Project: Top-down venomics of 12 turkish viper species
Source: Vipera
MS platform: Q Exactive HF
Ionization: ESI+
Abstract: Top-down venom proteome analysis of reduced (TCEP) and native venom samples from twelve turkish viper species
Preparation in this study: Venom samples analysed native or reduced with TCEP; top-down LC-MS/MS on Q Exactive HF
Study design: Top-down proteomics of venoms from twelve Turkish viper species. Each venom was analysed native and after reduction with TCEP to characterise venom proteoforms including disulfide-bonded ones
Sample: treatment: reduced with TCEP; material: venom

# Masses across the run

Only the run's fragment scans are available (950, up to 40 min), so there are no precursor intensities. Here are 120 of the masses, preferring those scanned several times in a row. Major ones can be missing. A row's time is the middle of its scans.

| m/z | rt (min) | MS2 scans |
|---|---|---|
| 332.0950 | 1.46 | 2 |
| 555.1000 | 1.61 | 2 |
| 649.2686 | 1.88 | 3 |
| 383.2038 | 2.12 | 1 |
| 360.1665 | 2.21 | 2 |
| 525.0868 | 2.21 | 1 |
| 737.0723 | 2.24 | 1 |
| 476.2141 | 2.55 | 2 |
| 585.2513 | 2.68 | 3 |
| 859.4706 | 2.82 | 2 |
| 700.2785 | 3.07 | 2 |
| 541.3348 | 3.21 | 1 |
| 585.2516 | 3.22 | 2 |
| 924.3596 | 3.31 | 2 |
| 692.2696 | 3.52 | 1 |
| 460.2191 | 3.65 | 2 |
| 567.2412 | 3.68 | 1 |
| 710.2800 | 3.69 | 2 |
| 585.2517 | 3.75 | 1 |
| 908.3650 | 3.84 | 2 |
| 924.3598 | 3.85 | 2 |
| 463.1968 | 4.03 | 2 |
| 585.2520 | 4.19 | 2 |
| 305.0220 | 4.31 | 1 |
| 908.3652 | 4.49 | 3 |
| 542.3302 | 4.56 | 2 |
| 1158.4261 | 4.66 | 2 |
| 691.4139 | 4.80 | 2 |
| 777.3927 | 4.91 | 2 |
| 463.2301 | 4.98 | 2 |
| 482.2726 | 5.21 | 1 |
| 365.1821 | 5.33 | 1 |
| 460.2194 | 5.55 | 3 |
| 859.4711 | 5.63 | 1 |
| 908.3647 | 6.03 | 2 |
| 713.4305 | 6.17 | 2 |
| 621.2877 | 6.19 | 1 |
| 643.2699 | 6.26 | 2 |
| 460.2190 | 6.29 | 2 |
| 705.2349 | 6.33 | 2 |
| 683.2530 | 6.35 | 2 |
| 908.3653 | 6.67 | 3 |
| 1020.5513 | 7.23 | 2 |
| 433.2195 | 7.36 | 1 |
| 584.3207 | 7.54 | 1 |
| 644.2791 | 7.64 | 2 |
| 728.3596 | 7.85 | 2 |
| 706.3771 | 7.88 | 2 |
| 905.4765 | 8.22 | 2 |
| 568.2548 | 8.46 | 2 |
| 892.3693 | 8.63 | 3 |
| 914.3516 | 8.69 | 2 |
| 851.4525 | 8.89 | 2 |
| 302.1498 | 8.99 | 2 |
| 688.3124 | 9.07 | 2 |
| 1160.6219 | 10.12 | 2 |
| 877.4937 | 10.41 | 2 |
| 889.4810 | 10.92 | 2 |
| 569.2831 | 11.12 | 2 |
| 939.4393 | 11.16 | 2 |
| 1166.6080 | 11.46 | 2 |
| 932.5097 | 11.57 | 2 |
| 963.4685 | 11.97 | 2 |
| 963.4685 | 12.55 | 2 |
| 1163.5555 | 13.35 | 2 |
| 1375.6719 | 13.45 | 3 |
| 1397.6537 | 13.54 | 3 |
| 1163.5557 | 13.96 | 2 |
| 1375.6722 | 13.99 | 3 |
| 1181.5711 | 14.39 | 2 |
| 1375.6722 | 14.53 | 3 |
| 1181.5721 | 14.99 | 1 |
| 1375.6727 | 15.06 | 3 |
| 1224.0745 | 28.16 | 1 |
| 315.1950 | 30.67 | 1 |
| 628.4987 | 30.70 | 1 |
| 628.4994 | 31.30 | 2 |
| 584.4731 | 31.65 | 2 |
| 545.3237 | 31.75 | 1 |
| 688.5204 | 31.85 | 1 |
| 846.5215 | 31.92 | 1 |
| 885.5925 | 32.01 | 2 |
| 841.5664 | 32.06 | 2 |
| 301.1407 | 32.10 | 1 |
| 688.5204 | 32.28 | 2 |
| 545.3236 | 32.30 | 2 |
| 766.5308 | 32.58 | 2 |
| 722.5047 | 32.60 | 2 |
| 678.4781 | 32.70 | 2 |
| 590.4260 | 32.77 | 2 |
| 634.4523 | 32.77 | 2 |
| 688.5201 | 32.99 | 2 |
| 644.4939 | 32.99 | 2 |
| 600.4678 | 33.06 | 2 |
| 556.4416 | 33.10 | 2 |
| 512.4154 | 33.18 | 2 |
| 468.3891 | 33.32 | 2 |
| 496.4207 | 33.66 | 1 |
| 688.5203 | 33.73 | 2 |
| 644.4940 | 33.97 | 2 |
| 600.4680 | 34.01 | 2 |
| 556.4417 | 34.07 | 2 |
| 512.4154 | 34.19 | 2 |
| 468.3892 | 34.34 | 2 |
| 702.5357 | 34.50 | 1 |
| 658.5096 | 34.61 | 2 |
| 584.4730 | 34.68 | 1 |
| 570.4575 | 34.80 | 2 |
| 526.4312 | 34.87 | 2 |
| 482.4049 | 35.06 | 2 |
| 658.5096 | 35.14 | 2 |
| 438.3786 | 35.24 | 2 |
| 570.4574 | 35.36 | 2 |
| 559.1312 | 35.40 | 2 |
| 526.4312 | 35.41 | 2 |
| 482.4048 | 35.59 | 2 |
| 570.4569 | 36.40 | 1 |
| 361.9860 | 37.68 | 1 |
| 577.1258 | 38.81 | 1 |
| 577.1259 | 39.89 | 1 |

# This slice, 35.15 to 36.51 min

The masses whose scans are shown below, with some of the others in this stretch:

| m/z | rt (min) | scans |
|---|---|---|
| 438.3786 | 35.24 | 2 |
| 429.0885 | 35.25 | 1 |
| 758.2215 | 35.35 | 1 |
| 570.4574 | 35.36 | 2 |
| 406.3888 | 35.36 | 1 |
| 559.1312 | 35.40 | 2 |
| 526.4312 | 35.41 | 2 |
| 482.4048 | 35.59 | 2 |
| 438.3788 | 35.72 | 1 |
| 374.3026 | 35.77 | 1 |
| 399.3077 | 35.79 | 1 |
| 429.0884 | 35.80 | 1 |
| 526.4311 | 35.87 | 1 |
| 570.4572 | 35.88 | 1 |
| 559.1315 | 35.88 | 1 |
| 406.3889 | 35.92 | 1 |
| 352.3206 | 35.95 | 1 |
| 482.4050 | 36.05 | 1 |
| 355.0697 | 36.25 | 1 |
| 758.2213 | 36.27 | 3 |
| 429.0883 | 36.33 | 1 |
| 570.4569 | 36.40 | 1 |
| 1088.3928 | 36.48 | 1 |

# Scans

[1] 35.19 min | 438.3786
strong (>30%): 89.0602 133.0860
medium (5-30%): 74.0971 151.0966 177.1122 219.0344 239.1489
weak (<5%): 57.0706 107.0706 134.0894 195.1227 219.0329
Ion C23H52NO6+, likely [M+NH4]+ of C23H48O6; structure open. (p = 0.88). Likely class: Organooxygen compounds.
Ranked candidates for C23H48O6 [M+NH4]+: 2-[2-[2-[2-(2-tridecoxyethoxy)ethoxy]ethoxy]ethoxy]ethanol, CCCCCCCCCCCCCOCCOCCOCCOCCOCCO (20%) | CCCCCCCCCCCC(C)OCCOCCOCCOCCOCCO (in silico) (11%) | not listed (69%)
Peaks: 151.0966 C6H15O4+ | 195.1227 C8H19O5+ | 239.1489 C10H23O6+

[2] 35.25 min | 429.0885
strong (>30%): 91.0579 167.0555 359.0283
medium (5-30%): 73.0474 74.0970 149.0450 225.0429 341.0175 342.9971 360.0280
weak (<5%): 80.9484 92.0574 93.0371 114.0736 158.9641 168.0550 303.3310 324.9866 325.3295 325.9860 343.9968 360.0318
Reads as siloxane background ion. (p = 0.95)

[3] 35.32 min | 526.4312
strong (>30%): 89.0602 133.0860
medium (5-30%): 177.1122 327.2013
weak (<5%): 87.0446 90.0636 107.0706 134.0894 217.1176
Ion C27H60NO8+, likely [M+NH4]+ of C27H56O8; structure open. (p = 0.98).
Ranked candidates for C27H56O8 [M+NH4]+: CCCCCCCCCCCCCOCCOCCOCCOCCOCCOCCOCCO (19%) | CCCCCCCCCCCC(C)OCCOCCOCCOCCOCCOCCOCCO (in silico) (10%) | not listed (71%)
Peaks: 327.2013 C14H31O8+

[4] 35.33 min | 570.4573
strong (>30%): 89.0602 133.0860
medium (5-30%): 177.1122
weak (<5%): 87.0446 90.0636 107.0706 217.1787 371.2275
Ion C29H64NO9+, likely [M+NH4]+ of C29H60O9; structure open. (p = 0.96). Likely class: Organooxygen compounds.
Ranked candidates for C29H60O9 [M+NH4]+: CCCCCCCCCCCC(C)OCCOCCOCCOCCOCCOCCOCCOCCO (26%) | CCCCCCCCCCCCCOCCOCCOCCOCCOCCOCCOCCOCCO (14%) | CCCCCCCCCCC(CC)OCCOCCOCCOCCOCCOCCOCCOCCO (in silico) (4%) | CCCCCCC(CCCCCC)OCCOCCOCCOCCOCCOCCOCCOCCO (in silico) (3%) | not listed (53%)
Peaks: 89.0602 C4H9O2+ | 133.0860 C6H13O3+ | 177.1122 C8H17O4+

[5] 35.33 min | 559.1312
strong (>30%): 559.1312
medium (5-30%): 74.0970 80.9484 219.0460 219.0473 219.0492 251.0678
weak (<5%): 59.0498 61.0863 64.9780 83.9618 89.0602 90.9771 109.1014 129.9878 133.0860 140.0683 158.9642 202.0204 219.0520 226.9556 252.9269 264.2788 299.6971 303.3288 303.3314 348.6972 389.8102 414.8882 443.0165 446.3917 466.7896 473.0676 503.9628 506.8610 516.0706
Low-mass fragments fit 109.1014 C8H13+, 89.0602 C4H9O2+, 74.0970 C4H12N+, 59.0498 C3H7O+. Commonly read as 89.0602 (polyethylene glycol unit), though other structures fit.

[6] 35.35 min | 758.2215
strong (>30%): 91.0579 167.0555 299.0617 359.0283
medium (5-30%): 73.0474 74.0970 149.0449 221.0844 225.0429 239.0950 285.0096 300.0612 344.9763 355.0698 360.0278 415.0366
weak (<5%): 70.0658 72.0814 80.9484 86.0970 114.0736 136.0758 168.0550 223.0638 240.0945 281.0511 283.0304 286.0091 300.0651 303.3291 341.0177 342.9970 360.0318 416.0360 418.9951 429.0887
Reads as siloxane background ion. (p = 0.95)

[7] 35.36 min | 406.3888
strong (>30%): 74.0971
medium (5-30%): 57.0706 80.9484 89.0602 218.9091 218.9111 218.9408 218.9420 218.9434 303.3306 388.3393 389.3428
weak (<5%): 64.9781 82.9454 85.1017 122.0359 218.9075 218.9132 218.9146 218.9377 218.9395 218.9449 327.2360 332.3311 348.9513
Low-mass fragments fit 89.0602 C4H9O2+, 74.0971 C4H12N+, 57.0706 C4H9+.

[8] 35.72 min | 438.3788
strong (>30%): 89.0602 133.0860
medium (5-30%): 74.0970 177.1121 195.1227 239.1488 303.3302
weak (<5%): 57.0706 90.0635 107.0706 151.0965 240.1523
Ion C23H52NO6+, likely [M+NH4]+ of C23H48O6; structure open. (p = 0.93).
Ranked candidates for C23H48O6 [M+NH4]+: 2-[2-[2-[2-(2-tridecoxyethoxy)ethoxy]ethoxy]ethoxy]ethanol, CCCCCCCCCCCCCOCCOCCOCCOCCOCCO (19%) | CCCCCCCCCCCC(C)OCCOCCOCCOCCOCCO (in silico) (13%) | not listed (68%)
Peaks: 151.0965 C6H15O4+ | 195.1227 C8H19O5+ | 239.1488 C10H23O6+

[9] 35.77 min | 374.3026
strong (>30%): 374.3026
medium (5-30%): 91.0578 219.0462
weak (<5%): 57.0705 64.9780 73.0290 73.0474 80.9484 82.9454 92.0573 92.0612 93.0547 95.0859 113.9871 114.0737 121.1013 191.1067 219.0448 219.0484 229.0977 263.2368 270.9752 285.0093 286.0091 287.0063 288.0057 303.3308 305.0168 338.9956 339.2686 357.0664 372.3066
Composition C22H41NNaO2+; not identified further. This ion alone may not settle the call.

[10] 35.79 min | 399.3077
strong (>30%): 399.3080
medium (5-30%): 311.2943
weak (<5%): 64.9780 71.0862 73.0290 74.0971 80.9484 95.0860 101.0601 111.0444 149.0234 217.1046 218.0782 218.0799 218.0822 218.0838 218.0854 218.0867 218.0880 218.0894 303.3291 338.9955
Low-mass fragments fit 111.0444 C6H7O2+, 101.0601 C5H9O2+, 74.0971 C4H12N+, 71.0862 C5H11+.

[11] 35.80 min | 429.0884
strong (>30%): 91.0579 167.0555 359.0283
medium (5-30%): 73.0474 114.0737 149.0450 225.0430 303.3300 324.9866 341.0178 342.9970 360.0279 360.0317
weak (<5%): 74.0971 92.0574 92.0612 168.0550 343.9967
Reads as siloxane background ion. (p = 0.95)

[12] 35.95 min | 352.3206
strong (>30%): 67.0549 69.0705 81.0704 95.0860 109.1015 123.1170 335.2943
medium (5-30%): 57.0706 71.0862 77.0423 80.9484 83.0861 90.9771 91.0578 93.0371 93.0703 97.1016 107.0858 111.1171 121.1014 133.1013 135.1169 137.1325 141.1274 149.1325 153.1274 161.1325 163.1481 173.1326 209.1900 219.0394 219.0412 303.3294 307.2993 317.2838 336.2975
Ion C22H42NO2+, likely [M+NH4]+ of C22H38O2; structure open. (p = 0.98).
Peaks: 57.0706 C4H9+ | 67.0549 C5H7+ | 69.0705 C5H9+ | 71.0862 C5H11+ | 81.0704 C6H9+ | 83.0861 C6H11+ | 93.0703 C7H9+ | 95.0860 C7H11+ | 97.1016 C7H13+ | 107.0858 C8H11+ | 109.1015 C8H13+ | 111.1171 C8H15+ | 121.1014 C9H13+ | 123.1170 C9H15+ | 133.1013 C10H13+ | 135.1169 C10H15+ | 137.1325 C10H17+ | 141.1274 C9H17O+ | 149.1325 C11H17+ | 153.1274 C10H17O+ | 161.1325 C12H17+ | 163.1481 C12H19+ | 173.1326 C13H17+ | 209.1900 C14H25O+ | 307.2993 C21H39O+ (CH3NO lost) | 317.2838 C22H37O+ (H2O + NH3 lost) | 335.2943 C22H39O2+ (NH3 lost)

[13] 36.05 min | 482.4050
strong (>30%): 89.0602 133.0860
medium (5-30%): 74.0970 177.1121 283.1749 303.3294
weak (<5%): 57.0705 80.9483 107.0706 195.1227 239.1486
Ion C25H56NO7+, likely [M+NH4]+ of C25H52O7; structure open. (p = 0.87). Likely class: Organooxygen compounds.
Ranked candidates for C25H52O7 [M+NH4]+: CCCCCCCCCCCCCOCCOCCOCCOCCOCCOCCO (27%) | CCCCCCCCCCCC(C)OCCOCCOCCOCCOCCOCCO (in silico) (8%) | not listed (65%)
Peaks: 283.1749 C12H27O7+

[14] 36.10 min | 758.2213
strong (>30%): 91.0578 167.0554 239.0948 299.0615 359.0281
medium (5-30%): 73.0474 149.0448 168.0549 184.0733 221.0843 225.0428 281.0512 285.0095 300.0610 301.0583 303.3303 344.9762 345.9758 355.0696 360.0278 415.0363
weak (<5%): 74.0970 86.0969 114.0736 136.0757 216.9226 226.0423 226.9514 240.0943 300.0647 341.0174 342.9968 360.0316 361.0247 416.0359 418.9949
Reads as siloxane background ion. (p = 0.95)

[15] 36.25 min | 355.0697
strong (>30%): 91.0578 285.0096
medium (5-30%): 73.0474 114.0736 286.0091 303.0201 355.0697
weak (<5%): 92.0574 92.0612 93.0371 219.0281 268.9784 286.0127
Reads as siloxane background ion. (p = 0.95)

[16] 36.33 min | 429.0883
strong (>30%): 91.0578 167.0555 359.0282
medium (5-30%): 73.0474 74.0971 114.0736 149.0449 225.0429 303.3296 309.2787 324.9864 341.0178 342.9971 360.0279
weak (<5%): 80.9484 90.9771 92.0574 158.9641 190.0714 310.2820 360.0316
Reads as siloxane background ion. (p = 0.95)

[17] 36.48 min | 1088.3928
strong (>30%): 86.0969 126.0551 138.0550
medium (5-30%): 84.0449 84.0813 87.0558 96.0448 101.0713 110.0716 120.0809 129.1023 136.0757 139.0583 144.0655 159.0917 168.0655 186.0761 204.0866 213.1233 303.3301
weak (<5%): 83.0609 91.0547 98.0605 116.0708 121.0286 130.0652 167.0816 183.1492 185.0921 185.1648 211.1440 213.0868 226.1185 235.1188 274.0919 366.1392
Low-mass fragments fit 159.0917 C10H11N2+, 144.0655 C6H10NO3+, 120.0809 C8H10N+, 110.0716 C5H8N3+, 101.0713 C4H9N2O+, 96.0448 C5H6NO+, 87.0558 C3H7N2O+, 86.0969 C5H12N+, 84.0813 C5H10N+, 84.0449 C4H6NO+. Commonly read as 110.0716 (histidine immonium), 86.0969 (leucine or isoleucine immonium), 84.0813 (lysine or pipecolate immonium), though other structures fit.

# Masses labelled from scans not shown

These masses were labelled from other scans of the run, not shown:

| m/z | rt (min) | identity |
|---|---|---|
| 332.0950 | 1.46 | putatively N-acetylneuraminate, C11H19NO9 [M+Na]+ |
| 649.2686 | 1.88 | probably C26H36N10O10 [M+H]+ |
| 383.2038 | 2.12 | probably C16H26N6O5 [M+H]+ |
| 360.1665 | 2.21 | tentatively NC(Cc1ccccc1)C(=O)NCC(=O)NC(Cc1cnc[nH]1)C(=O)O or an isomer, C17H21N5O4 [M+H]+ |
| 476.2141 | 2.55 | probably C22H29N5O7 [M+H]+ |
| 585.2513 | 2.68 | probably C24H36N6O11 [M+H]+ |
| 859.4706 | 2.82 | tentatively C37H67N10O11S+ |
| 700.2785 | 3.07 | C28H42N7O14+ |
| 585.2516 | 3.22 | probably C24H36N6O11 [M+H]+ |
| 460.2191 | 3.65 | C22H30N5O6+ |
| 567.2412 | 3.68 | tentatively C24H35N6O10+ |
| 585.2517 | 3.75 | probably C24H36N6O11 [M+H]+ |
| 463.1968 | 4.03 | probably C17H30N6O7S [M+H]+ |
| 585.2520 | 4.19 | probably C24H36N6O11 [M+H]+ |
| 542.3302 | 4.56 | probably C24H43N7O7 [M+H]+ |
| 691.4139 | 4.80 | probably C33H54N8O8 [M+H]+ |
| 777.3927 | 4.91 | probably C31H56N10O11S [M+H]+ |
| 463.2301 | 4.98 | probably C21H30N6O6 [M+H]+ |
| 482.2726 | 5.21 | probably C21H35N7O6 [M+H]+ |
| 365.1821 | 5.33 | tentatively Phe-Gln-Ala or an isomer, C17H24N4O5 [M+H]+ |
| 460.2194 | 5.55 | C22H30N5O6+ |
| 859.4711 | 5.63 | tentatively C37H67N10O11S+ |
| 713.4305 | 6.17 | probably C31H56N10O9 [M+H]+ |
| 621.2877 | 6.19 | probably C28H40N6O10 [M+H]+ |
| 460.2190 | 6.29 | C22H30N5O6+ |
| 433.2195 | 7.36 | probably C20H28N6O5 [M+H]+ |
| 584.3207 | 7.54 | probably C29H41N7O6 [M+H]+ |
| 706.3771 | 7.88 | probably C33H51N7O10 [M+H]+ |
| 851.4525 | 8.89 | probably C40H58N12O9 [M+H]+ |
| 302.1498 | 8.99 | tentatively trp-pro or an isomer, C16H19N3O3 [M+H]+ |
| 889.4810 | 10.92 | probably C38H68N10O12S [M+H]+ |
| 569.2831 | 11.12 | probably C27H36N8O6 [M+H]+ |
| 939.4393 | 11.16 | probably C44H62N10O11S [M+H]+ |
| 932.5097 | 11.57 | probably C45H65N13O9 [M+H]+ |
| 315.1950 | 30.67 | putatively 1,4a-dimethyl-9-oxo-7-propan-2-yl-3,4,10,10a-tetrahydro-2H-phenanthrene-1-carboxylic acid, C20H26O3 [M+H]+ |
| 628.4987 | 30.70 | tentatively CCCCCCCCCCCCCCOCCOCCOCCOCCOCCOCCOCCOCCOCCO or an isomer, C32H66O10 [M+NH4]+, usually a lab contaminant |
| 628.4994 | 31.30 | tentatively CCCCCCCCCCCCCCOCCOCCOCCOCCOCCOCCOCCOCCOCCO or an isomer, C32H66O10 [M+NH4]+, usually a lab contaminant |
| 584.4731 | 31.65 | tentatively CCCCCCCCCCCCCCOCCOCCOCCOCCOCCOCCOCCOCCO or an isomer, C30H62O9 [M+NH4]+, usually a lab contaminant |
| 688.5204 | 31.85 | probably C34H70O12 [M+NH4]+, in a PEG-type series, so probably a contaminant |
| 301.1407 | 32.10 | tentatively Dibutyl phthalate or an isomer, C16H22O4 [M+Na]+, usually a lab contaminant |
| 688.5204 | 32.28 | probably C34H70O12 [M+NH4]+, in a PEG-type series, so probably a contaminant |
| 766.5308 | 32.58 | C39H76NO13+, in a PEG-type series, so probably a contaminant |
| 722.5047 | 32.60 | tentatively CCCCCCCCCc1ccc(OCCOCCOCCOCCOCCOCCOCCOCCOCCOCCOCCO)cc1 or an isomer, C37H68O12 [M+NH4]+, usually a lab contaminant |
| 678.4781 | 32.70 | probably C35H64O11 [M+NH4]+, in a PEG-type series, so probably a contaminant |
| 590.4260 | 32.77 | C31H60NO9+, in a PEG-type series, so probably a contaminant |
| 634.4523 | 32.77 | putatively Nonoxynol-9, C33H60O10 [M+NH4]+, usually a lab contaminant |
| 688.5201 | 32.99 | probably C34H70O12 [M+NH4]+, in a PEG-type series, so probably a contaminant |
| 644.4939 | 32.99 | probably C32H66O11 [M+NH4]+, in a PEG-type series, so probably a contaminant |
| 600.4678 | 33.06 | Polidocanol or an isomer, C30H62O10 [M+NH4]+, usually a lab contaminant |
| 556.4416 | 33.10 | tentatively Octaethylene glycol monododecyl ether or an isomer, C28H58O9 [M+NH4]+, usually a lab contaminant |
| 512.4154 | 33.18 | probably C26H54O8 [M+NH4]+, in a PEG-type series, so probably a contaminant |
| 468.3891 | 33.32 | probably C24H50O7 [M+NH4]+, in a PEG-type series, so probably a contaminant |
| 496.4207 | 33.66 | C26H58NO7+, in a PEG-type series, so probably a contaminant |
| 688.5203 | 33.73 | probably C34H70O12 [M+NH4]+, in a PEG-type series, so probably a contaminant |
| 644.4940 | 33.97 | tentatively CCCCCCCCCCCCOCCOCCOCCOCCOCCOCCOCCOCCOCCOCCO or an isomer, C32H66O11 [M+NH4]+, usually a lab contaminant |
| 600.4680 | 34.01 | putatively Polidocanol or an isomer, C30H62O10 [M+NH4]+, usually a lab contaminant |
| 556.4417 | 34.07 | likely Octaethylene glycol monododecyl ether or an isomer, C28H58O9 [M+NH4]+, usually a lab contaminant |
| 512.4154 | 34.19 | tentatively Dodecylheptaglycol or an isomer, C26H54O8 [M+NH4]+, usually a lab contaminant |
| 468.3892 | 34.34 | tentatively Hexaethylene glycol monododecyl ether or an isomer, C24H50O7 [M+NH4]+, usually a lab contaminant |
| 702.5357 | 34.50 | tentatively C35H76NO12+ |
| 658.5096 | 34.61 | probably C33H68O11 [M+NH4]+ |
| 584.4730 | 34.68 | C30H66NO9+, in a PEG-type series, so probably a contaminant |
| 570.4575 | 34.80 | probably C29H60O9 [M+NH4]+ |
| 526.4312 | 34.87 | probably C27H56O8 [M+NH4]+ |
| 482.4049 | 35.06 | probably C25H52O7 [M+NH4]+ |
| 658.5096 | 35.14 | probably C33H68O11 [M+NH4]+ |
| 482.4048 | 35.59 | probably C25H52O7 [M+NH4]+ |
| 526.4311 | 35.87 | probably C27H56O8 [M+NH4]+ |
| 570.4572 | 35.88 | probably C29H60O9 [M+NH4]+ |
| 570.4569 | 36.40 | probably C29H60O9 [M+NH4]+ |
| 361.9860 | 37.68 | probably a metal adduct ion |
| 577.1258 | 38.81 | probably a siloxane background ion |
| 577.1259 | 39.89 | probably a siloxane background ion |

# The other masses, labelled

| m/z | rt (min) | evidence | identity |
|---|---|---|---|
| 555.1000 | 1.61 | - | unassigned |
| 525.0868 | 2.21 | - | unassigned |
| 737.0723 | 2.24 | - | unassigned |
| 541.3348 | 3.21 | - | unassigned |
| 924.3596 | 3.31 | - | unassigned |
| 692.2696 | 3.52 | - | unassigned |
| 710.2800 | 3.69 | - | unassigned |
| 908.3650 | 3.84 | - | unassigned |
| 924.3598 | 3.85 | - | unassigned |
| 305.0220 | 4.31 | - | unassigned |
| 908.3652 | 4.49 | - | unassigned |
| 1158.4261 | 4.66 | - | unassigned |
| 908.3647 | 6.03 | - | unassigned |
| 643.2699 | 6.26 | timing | probably [M+Na]+ of the molecule that gives 621.2877 (C28H40N6O10) |
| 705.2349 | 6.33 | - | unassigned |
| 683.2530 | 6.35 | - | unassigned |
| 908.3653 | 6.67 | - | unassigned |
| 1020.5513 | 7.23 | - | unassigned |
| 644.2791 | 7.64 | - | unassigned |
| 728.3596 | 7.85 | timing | probably [M+Na]+ of the molecule that gives 706.3771 (C33H51N7O10) |
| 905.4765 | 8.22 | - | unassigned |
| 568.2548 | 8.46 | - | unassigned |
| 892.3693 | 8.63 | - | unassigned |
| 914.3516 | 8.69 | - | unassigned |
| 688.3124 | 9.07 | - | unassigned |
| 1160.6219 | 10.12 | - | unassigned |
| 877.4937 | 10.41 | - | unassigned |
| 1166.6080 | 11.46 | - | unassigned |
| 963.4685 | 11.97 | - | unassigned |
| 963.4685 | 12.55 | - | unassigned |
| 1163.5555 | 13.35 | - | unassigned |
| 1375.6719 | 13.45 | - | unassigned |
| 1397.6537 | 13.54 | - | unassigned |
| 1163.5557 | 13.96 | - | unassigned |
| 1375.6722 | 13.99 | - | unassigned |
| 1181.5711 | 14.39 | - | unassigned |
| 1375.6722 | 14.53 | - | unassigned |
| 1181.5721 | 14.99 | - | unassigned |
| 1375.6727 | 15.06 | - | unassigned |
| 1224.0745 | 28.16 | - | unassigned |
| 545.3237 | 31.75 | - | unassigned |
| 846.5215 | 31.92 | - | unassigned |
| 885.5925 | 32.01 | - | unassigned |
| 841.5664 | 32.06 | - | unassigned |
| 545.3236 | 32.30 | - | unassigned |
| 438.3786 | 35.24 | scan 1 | probably C23H48O6 [M+NH4]+ |
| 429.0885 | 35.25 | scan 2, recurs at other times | probably a siloxane background ion (perhaps background, or a peak's tail) |
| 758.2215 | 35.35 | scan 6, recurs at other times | probably a siloxane background ion (perhaps background, or a peak's tail) |
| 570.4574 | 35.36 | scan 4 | probably C29H60O9 [M+NH4]+ |
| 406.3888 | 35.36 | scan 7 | unassigned |
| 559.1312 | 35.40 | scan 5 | unassigned |
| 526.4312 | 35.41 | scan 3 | probably C27H56O8 [M+NH4]+ |
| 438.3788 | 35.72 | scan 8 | probably C23H48O6 [M+NH4]+ |
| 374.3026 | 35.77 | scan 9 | probably C22H41NNaO2+ |
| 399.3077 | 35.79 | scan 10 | unassigned |
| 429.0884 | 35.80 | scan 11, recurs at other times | probably a siloxane background ion (perhaps background, or a peak's tail) |
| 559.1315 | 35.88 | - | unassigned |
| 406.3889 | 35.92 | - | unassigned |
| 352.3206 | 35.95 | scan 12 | probably C22H38O2 [M+NH4]+ |
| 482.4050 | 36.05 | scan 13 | probably C25H52O7 [M+NH4]+ |
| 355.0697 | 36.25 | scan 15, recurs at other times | probably a siloxane background ion (perhaps background, or a peak's tail) |
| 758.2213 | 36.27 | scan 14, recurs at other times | probably a siloxane background ion (perhaps background, or a peak's tail) |
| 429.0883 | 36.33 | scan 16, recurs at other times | probably a siloxane background ion (perhaps background, or a peak's tail) |
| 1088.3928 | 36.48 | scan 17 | unassigned |

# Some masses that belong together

- At 6.19 min, 2 masses probably come from one molecule, C28H40N6O10: 621.2877 [M+H]+ and 643.2699 [M+Na]+.
- At 7.88 min, 2 masses probably come from one molecule, C33H51N7O10: 706.3771 [M+H]+ and 728.3596 [M+Na]+.